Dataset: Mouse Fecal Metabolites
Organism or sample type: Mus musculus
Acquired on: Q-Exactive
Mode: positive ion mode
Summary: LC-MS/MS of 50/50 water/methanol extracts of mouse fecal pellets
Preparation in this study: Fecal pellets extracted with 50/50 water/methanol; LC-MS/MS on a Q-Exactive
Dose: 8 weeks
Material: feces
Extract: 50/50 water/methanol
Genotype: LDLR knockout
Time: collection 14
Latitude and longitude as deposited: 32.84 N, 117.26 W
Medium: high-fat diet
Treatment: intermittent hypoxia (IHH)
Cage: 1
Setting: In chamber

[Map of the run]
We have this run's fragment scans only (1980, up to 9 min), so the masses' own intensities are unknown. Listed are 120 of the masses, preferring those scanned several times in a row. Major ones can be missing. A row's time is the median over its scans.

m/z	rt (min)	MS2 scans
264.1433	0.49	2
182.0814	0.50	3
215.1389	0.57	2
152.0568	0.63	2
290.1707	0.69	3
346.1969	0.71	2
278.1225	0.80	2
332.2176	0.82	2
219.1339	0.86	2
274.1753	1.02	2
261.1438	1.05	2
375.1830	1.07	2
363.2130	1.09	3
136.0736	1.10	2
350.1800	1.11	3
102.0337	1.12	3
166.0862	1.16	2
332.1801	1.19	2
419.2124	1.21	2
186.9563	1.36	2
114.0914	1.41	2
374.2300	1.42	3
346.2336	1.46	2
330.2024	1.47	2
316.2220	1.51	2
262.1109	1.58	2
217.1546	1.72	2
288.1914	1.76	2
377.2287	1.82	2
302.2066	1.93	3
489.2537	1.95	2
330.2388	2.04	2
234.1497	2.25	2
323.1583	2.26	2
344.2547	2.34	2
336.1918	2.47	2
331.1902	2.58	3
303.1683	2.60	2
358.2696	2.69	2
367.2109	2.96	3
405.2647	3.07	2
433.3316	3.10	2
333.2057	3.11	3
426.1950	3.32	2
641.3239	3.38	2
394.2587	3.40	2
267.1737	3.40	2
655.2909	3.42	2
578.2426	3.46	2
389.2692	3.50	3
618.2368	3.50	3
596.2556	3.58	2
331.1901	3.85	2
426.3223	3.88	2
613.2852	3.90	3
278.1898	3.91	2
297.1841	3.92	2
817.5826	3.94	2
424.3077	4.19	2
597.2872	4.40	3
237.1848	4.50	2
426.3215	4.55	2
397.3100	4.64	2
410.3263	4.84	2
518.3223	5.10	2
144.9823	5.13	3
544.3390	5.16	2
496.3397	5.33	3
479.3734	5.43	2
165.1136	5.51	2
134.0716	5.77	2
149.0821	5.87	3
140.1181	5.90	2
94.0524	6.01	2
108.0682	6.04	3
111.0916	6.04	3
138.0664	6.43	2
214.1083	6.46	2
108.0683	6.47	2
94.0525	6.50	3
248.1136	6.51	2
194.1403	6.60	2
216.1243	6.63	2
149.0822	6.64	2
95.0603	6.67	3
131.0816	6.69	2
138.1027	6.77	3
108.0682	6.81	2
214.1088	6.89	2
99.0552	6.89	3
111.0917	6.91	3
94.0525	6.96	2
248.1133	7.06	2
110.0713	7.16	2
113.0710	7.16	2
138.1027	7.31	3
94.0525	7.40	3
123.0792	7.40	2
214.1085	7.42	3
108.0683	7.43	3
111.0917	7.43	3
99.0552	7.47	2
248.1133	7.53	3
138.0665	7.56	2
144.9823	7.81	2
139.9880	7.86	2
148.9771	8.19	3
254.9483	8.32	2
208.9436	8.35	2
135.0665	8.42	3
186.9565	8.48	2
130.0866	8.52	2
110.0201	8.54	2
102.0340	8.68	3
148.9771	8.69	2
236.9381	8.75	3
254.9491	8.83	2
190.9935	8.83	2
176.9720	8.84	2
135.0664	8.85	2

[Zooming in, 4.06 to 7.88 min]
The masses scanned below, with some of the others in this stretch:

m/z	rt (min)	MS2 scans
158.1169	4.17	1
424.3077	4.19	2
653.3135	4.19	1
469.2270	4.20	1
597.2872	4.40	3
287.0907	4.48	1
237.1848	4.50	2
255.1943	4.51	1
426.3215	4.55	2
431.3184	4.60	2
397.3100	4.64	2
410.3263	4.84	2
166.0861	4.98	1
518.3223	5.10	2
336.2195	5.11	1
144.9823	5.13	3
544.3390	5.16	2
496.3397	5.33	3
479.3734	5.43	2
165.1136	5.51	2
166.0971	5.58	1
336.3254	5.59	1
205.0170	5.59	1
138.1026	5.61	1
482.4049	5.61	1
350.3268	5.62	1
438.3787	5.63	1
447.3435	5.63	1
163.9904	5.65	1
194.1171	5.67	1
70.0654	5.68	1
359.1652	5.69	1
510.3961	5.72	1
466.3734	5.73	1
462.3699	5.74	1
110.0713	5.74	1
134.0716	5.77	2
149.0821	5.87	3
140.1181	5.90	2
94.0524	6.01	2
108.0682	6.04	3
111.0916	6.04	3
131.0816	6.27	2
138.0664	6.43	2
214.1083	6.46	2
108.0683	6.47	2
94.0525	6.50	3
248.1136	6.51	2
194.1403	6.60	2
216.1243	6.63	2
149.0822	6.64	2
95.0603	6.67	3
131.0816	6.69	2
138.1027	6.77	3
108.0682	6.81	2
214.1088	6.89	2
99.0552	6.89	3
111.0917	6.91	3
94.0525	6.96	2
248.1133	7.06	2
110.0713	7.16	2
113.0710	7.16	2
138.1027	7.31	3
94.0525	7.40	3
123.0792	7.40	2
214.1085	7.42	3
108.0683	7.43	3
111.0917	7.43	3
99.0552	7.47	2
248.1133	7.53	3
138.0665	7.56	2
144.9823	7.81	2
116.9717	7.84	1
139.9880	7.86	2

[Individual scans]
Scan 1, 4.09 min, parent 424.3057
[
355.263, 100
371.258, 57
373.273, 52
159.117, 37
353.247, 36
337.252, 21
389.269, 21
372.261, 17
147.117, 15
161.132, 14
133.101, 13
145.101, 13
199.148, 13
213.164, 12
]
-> Tentative composition C24H42NO5+.
Structure candidates, most likely first: CC(CCC(=O)O)C1CCC2C3C(OO)C=C4CC(O)CCC4(C)C3CCC12C as [M+NH4]+ (in silico): 10%; CC(CCC(=O)O)C1CCC2C3C(ON)CC4CC(O)CCC4(C)C3CC(O)C12C as [M+H]+: 5%; other: 85%
Fragment ions: 389.269 = C24H37O4+ loss of H2O + NH3; 371.258 = C24H35O3+ loss of 2 H2O + NH3; 353.247 = C24H33O2+; 213.164 = C16H21+; 199.148 = C15H19+; 161.132 = C12H17+; 159.117 = C12H15+; 147.117 = C11H15+; 145.101 = C11H13+; 133.101 = C10H13+

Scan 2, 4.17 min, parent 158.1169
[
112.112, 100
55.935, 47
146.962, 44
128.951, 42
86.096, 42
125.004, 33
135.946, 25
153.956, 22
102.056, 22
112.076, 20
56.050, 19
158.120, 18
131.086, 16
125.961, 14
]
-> C8H16NO2+; most likely C8H15NO2 as [M+H]+. No structure assigned. Much of the strong signal is not assigned to this ion.

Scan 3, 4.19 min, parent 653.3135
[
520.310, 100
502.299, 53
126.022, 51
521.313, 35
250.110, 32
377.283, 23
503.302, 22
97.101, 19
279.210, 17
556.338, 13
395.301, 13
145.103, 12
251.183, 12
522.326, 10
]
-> Tentative composition C29H53N2O10S2+. This ion alone may not settle the call.
Fragment ions: 502.299 = C25H44NO9+; 395.301 = C20H43O7+; 251.183 = C16H27S+; 250.110 = C10H20NO4S+; 126.022 = C2H8NO3S+; 97.101 = C7H13+

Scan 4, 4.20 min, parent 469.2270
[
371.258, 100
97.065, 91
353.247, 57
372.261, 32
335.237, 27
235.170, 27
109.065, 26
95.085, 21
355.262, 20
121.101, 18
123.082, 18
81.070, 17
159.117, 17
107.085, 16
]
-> C24H37O7S+; most likely C24H36O7S as [M+H]+. No structure assigned. Class: Steroids and steroid derivatives.
Fragment ions: 371.258 = C24H35O3+ loss of H2O4S; 235.170 = C15H23O2+; 159.117 = C12H15+; 121.101 = C9H13+; 109.065 = C7H9O+; 107.085 = C8H11+; 97.065 = C6H9O+; 95.085 = C7H11+; 81.070 = C6H9+

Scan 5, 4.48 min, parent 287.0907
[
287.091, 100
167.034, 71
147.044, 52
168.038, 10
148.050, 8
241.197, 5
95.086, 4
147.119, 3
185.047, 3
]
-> The ion is C16H15O5+. May be an in-source fragment.
Fragment ions: 287.091 = C16H15O5+ (precursor); 167.034 = C8H7O4+; 147.044 = C9H7O2+

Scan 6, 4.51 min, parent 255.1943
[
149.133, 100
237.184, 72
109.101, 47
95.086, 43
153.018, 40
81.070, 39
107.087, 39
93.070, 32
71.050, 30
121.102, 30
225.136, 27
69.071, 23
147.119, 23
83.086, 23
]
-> Tentative composition C15H27O3+.
Fragment ions: 237.184 = C15H25O2+ loss of H2O; 149.133 = C11H17+; 121.102 = C9H13+; 109.101 = C8H13+; 95.086 = C7H11+; 93.070 = C7H9+; 83.086 = C6H11+; 81.070 = C6H9+; 71.050 = C4H7O+; 69.071 = C5H9+

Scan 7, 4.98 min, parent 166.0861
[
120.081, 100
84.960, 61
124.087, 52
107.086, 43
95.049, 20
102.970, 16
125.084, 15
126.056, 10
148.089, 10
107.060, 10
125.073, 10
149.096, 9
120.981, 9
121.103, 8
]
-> [M+H]+ of C9H11NO2; probably Phenylalanine, NC(Cc1ccccc1)C(=O)O or a near isomer. Class: Carboxylic acids and derivatives.
Structure candidates for C9H11NO2 [M+H]+, most likely first: Phenylalanine, NC(Cc1ccccc1)C(=O)O: 42%; other: 58%
Fragment ions: 120.081 = C8H10N+ loss of CH2O2; 107.086 = C8H11+ loss of CHNO2; 95.049 = C6H7O+ loss of C3H5NO

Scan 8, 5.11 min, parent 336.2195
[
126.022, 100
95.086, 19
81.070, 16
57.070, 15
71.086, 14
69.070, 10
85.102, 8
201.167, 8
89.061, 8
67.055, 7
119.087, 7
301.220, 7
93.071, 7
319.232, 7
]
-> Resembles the [M+H]+ spectrum of FA 14:1 amide of taurine (m/z 334.2047); the precursor differs by +H2. (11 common, 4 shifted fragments) That gives C16H33NO4S ([M+H]+). The link is tentative.
Fragment ions: 126.022 = C2H8NO3S+; 95.086 = C7H11+; 93.071 = C7H9+; 85.102 = C6H13+; 81.070 = C6H9+; 71.086 = C5H11+; 69.070 = C5H9+; 67.055 = C5H7+; 57.070 = C4H9+

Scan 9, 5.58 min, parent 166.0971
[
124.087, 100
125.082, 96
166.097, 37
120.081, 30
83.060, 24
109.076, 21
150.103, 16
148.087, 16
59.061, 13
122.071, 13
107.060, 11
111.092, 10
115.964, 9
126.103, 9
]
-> C8H12N3O+; most likely C8H11N3O as [M+H]+. No structure assigned.
Structure candidates for C8H11N3O [M+H]+, most likely first: N-(2,5-dimethylpyrimidin-4-yl)acetamide, CC(=O)Nc1nc(C)ncc1C (in silico): 9%; CC(=O)Nc1cnc(C)nc1C (in silico): 4%; CC(=O)Nc1nc(C)cnc1C (in silico): 4%; other: 83%
Fragment ions: 166.097 = C8H12N3O+ (precursor); 148.087 = C8H10N3+ loss of H2O; 124.087 = C6H10N3+ loss of C2H2O; 122.071 = C6H8N3+ loss of C2H4O; 111.092 = C6H11N2+ loss of C2HNO; 109.076 = C6H9N2+ loss of C2H3NO; 107.060 = C6H7N2+ loss of C2H5NO; 83.060 = C4H7N2+ loss of C4H5NO; 59.061 = C2H7N2+

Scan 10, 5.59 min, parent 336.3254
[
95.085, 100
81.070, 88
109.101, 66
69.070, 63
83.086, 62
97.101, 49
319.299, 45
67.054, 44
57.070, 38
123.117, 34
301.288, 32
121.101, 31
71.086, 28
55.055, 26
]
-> A weak lead: FA 22:2 amide, C22H41NO, [M+H]+.
Fragment ions: 319.299 = C22H39O+ loss of NH3; 301.288 = C22H37+ loss of H2O + NH3; 123.117 = C9H15+; 121.101 = C9H13+; 109.101 = C8H13+; 97.101 = C7H13+; 95.085 = C7H11+; 83.086 = C6H11+; 81.070 = C6H9+; 71.086 = C5H11+; 69.070 = C5H9+; 67.054 = C5H7+; 57.070 = C4H9+; 55.055 = C4H7+

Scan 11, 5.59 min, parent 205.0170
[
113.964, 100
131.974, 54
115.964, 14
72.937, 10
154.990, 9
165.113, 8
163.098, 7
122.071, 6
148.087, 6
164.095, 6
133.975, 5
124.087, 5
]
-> Likely iron adduct ion: FeC7H9N4+.

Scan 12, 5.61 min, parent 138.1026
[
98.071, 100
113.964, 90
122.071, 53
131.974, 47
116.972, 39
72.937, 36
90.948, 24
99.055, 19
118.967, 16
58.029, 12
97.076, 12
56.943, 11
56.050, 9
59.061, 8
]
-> The ion is C7H12N3+. Much of the strong signal is not assigned to this ion.

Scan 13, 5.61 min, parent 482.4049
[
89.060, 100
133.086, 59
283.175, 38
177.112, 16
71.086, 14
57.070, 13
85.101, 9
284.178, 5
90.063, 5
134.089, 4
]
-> C25H56NO7+; most likely C25H52O7 as [M+NH4]+. No structure assigned.
Structure candidates for C25H52O7 [M+NH4]+, most likely first: CCCCCCCCCCCCCOCCOCCOCCOCCOCCOCCO: 28%; CCCCCCCCCCCC(C)OCCOCCOCCOCCOCCOCCO (in silico): 6%; other: 66%
Fragment ions: 283.175 = C12H27O7+; 85.101 = C6H13+; 71.086 = C5H11+; 57.070 = C4H9+

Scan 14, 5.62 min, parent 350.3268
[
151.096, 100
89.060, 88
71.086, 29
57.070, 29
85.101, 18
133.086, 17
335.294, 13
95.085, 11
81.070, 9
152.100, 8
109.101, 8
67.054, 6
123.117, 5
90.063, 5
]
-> [M+NH4]+ of C19H40O4; a weak lead is 2-[2-(2-tridecoxyethoxy)ethoxy]ethanol, CCCCCCCCCCCCCOCCOCCOCCO or something close to it.
Fragment ions: 151.096 = C6H15O4+; 123.117 = C9H15+; 109.101 = C8H13+; 95.085 = C7H11+; 85.101 = C6H13+; 81.070 = C6H9+; 71.086 = C5H11+; 67.054 = C5H7+; 57.070 = C4H9+

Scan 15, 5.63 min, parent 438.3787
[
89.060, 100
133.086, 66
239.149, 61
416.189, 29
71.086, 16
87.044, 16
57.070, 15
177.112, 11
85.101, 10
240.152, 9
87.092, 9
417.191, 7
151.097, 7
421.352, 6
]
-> C23H52NO6+; most likely C23H48O6 as [M+NH4]+. No structure assigned.
Structure candidates for C23H48O6 [M+NH4]+, most likely first: 2-[2-[2-[2-(2-tridecoxyethoxy)ethoxy]ethoxy]ethoxy]ethanol, CCCCCCCCCCCCCOCCOCCOCCOCCOCCO: 13%; CCCCCCCCCCCC(C)OCCOCCOCCOCCOCCO (in silico): 8%; CCCCCCCC(CCCCC)OCCOCCOCCOCCOCCO: 3%; other: 76%
Fragment ions: 421.352 = C23H49O6+ loss of NH3; 239.149 = C10H23O6+; 151.097 = C6H15O4+; 87.044 = C4H7O2+; 85.101 = C6H13+; 71.086 = C5H11+; 57.070 = C4H9+

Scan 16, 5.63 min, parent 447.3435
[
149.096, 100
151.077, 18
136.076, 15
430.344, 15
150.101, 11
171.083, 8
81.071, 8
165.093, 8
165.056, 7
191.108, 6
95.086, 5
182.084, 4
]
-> By mass alone: 136.076 C8H10NO+, 95.086 C7H11+, 81.071 C6H9+. Formula candidates: C23H47N2O6+ 0.13.

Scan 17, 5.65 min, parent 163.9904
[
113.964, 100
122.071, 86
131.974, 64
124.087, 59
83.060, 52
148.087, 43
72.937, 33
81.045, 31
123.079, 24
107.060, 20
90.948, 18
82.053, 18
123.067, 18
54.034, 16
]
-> Likely iron adduct ion: FeC5H6N3+. A better scan would help confirm this.

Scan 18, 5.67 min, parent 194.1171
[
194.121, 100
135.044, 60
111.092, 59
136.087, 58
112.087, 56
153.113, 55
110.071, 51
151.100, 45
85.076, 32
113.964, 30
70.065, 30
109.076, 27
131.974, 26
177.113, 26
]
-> Precursor loses C3H9N to 135.044. By mass alone: 153.113 C7H13N4+, 85.076 C4H9N2+, 70.065 C4H8N+.

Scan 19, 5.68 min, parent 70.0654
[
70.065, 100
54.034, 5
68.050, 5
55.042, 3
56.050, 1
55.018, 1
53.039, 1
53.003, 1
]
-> C4H8N+; most likely C4H7N as [M+H]+. No structure assigned.
Structure candidates for C4H7N [M+H]+, most likely first: 1-Pyrroline, C1=NCCC1: 15%; 2-methylcyclopropan-1-imine, CC1CC1=N: 4%; other: 81%
Fragment ions: 70.065 = C4H8N+ (precursor); 56.050 = C3H6N+ loss of CH2; 54.034 = C3H4N+ loss of CH4; 53.039 = C4H5+ loss of NH3

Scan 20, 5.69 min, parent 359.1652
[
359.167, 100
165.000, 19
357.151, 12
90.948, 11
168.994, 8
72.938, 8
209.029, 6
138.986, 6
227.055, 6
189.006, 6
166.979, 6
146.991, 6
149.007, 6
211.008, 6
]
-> Likely iron adduct ion: FeC17H34NOCl+.

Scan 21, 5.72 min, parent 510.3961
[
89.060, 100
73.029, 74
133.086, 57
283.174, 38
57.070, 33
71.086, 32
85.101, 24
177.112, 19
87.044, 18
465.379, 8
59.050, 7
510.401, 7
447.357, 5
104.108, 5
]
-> C26H56NO8+; most likely C26H52O8 as [M+NH4]+. No structure assigned.
Fragment ions: 510.401 = C26H56NO8+ (precursor); 465.379 = C25H53O7+ loss of CH3NO; 283.174 = C12H27O7+; 177.112 = C8H17O4+; 133.086 = C6H13O3+; 89.060 = C4H9O2+; 87.044 = C4H7O2+; 85.101 = C6H13+; 73.029 = C3H5O2+; 71.086 = C5H11+; 59.050 = C3H7O+; 57.070 = C4H9+

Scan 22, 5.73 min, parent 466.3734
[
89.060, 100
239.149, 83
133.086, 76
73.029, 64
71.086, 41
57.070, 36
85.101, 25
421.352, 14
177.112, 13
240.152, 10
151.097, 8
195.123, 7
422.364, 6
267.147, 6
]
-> C24H52NO7+; most likely C24H48O7 as [M+NH4]+. No structure assigned. A better scan would help confirm this.
Structure candidates for C24H48O7 [M+NH4]+, most likely first: CCCCCCCCCCCCCC(=O)OCCOCCOCCOCCOCCO: 6%; CCCCCCCCCCCCCOCCOCCOCCOCCOCCOC=O (in silico): 5%; CCCCCCCCCCCCOCCOCCOCCOCCOCCOC(C)=O: 3%; other: 86%
Fragment ions: 421.352 = C23H49O6+ loss of CH3NO; 239.149 = C10H23O6+; 195.123 = C8H19O5+; 151.097 = C6H15O4+; 85.101 = C6H13+; 73.029 = C3H5O2+; 71.086 = C5H11+; 57.070 = C4H9+

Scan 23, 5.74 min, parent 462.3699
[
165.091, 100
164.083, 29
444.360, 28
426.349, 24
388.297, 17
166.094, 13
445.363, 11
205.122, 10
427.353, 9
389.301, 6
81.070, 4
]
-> Precursor loses H2O to 444.360, 2 H2O to 426.349. Formula candidates: C25H53NO4P+ 0.73; C27H48N3O3+ 0.24. The first would be C25H52NO4P as [M+H]+. Under C25H53NO4P+: fragments: 444.360 C25H51NO3P+, 388.297 C21H43NO3P+, 81.070 C6H9+.

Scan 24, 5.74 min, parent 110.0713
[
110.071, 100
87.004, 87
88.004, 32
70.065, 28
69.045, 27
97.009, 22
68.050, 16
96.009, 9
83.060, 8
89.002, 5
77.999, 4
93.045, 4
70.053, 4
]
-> The ion is C5H8N3+. A better scan would help confirm this.

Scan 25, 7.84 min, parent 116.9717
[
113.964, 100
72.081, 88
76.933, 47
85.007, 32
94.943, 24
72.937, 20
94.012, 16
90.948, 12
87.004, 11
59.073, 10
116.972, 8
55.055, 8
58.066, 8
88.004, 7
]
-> Unknown.

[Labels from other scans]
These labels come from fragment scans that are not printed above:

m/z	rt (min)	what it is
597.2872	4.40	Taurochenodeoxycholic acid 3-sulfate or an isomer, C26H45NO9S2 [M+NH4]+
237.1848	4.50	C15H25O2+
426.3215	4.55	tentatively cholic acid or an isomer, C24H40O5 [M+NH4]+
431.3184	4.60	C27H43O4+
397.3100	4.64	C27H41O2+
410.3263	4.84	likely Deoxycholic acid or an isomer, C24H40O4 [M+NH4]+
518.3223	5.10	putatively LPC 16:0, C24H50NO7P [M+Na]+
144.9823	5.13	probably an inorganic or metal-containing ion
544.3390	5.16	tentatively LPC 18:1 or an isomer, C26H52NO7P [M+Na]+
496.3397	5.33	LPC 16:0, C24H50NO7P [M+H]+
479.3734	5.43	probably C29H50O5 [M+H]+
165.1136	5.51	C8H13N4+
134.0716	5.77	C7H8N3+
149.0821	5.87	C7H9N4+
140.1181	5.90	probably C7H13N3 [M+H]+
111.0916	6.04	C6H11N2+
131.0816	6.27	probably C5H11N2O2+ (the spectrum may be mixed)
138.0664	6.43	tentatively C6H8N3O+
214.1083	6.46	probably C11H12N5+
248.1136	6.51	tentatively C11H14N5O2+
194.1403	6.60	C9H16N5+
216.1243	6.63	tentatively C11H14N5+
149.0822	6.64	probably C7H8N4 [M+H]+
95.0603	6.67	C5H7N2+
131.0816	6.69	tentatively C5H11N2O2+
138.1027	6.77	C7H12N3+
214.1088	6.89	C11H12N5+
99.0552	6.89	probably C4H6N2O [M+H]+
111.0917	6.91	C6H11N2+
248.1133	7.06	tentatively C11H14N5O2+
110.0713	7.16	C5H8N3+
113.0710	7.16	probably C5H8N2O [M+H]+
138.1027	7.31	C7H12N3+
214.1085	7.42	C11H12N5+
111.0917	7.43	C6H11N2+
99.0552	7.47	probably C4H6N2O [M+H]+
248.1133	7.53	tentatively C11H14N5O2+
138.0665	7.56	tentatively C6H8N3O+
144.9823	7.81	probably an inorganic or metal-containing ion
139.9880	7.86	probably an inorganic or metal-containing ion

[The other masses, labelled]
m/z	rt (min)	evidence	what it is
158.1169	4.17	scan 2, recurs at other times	probably C8H15NO2 [M+H]+ (the spectrum may be mixed) (perhaps background, or a peak's tail)
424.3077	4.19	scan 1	tentatively C24H42NO5+
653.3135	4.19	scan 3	tentatively C29H53N2O10S2+
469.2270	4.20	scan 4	probably C24H36O7S [M+H]+
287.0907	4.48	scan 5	probably C16H15O5+
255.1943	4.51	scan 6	tentatively C15H27O3+
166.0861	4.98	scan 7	likely Phenylalanine or an isomer, C9H11NO2 [M+H]+
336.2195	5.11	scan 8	probably C16H33NO4S [M+H]+
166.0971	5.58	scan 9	probably C8H11N3O [M+H]+
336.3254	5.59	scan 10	tentatively FA 22:2 amide, C22H41NO [M+H]+, usually a lab contaminant
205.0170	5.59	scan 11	probably an iron adduct ion
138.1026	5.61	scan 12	probably C7H12N3+ (the spectrum may be mixed)
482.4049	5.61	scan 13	probably C25H52O7 [M+NH4]+
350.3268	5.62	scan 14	tentatively 2-[2-(2-tridecoxyethoxy)ethoxy]ethanol or an isomer, C19H40O4 [M+NH4]+, usually a lab contaminant
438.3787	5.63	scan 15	probably C23H48O6 [M+NH4]+
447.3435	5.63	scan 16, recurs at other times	unlabelled (perhaps background, or a peak's tail)
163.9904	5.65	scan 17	probably an iron adduct ion
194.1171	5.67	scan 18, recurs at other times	unlabelled (perhaps background, or a peak's tail)
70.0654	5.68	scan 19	probably C4H7N [M+H]+
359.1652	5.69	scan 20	probably an iron adduct ion
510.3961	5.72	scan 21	probably C26H52O8 [M+NH4]+
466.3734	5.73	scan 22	probably C24H48O7 [M+NH4]+
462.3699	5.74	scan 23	unlabelled
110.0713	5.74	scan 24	probably C5H8N3+
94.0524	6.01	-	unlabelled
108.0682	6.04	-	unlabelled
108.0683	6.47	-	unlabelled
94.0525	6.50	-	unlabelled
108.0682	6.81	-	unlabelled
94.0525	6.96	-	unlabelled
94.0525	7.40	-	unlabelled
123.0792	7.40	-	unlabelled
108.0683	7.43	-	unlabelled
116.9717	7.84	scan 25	unlabelled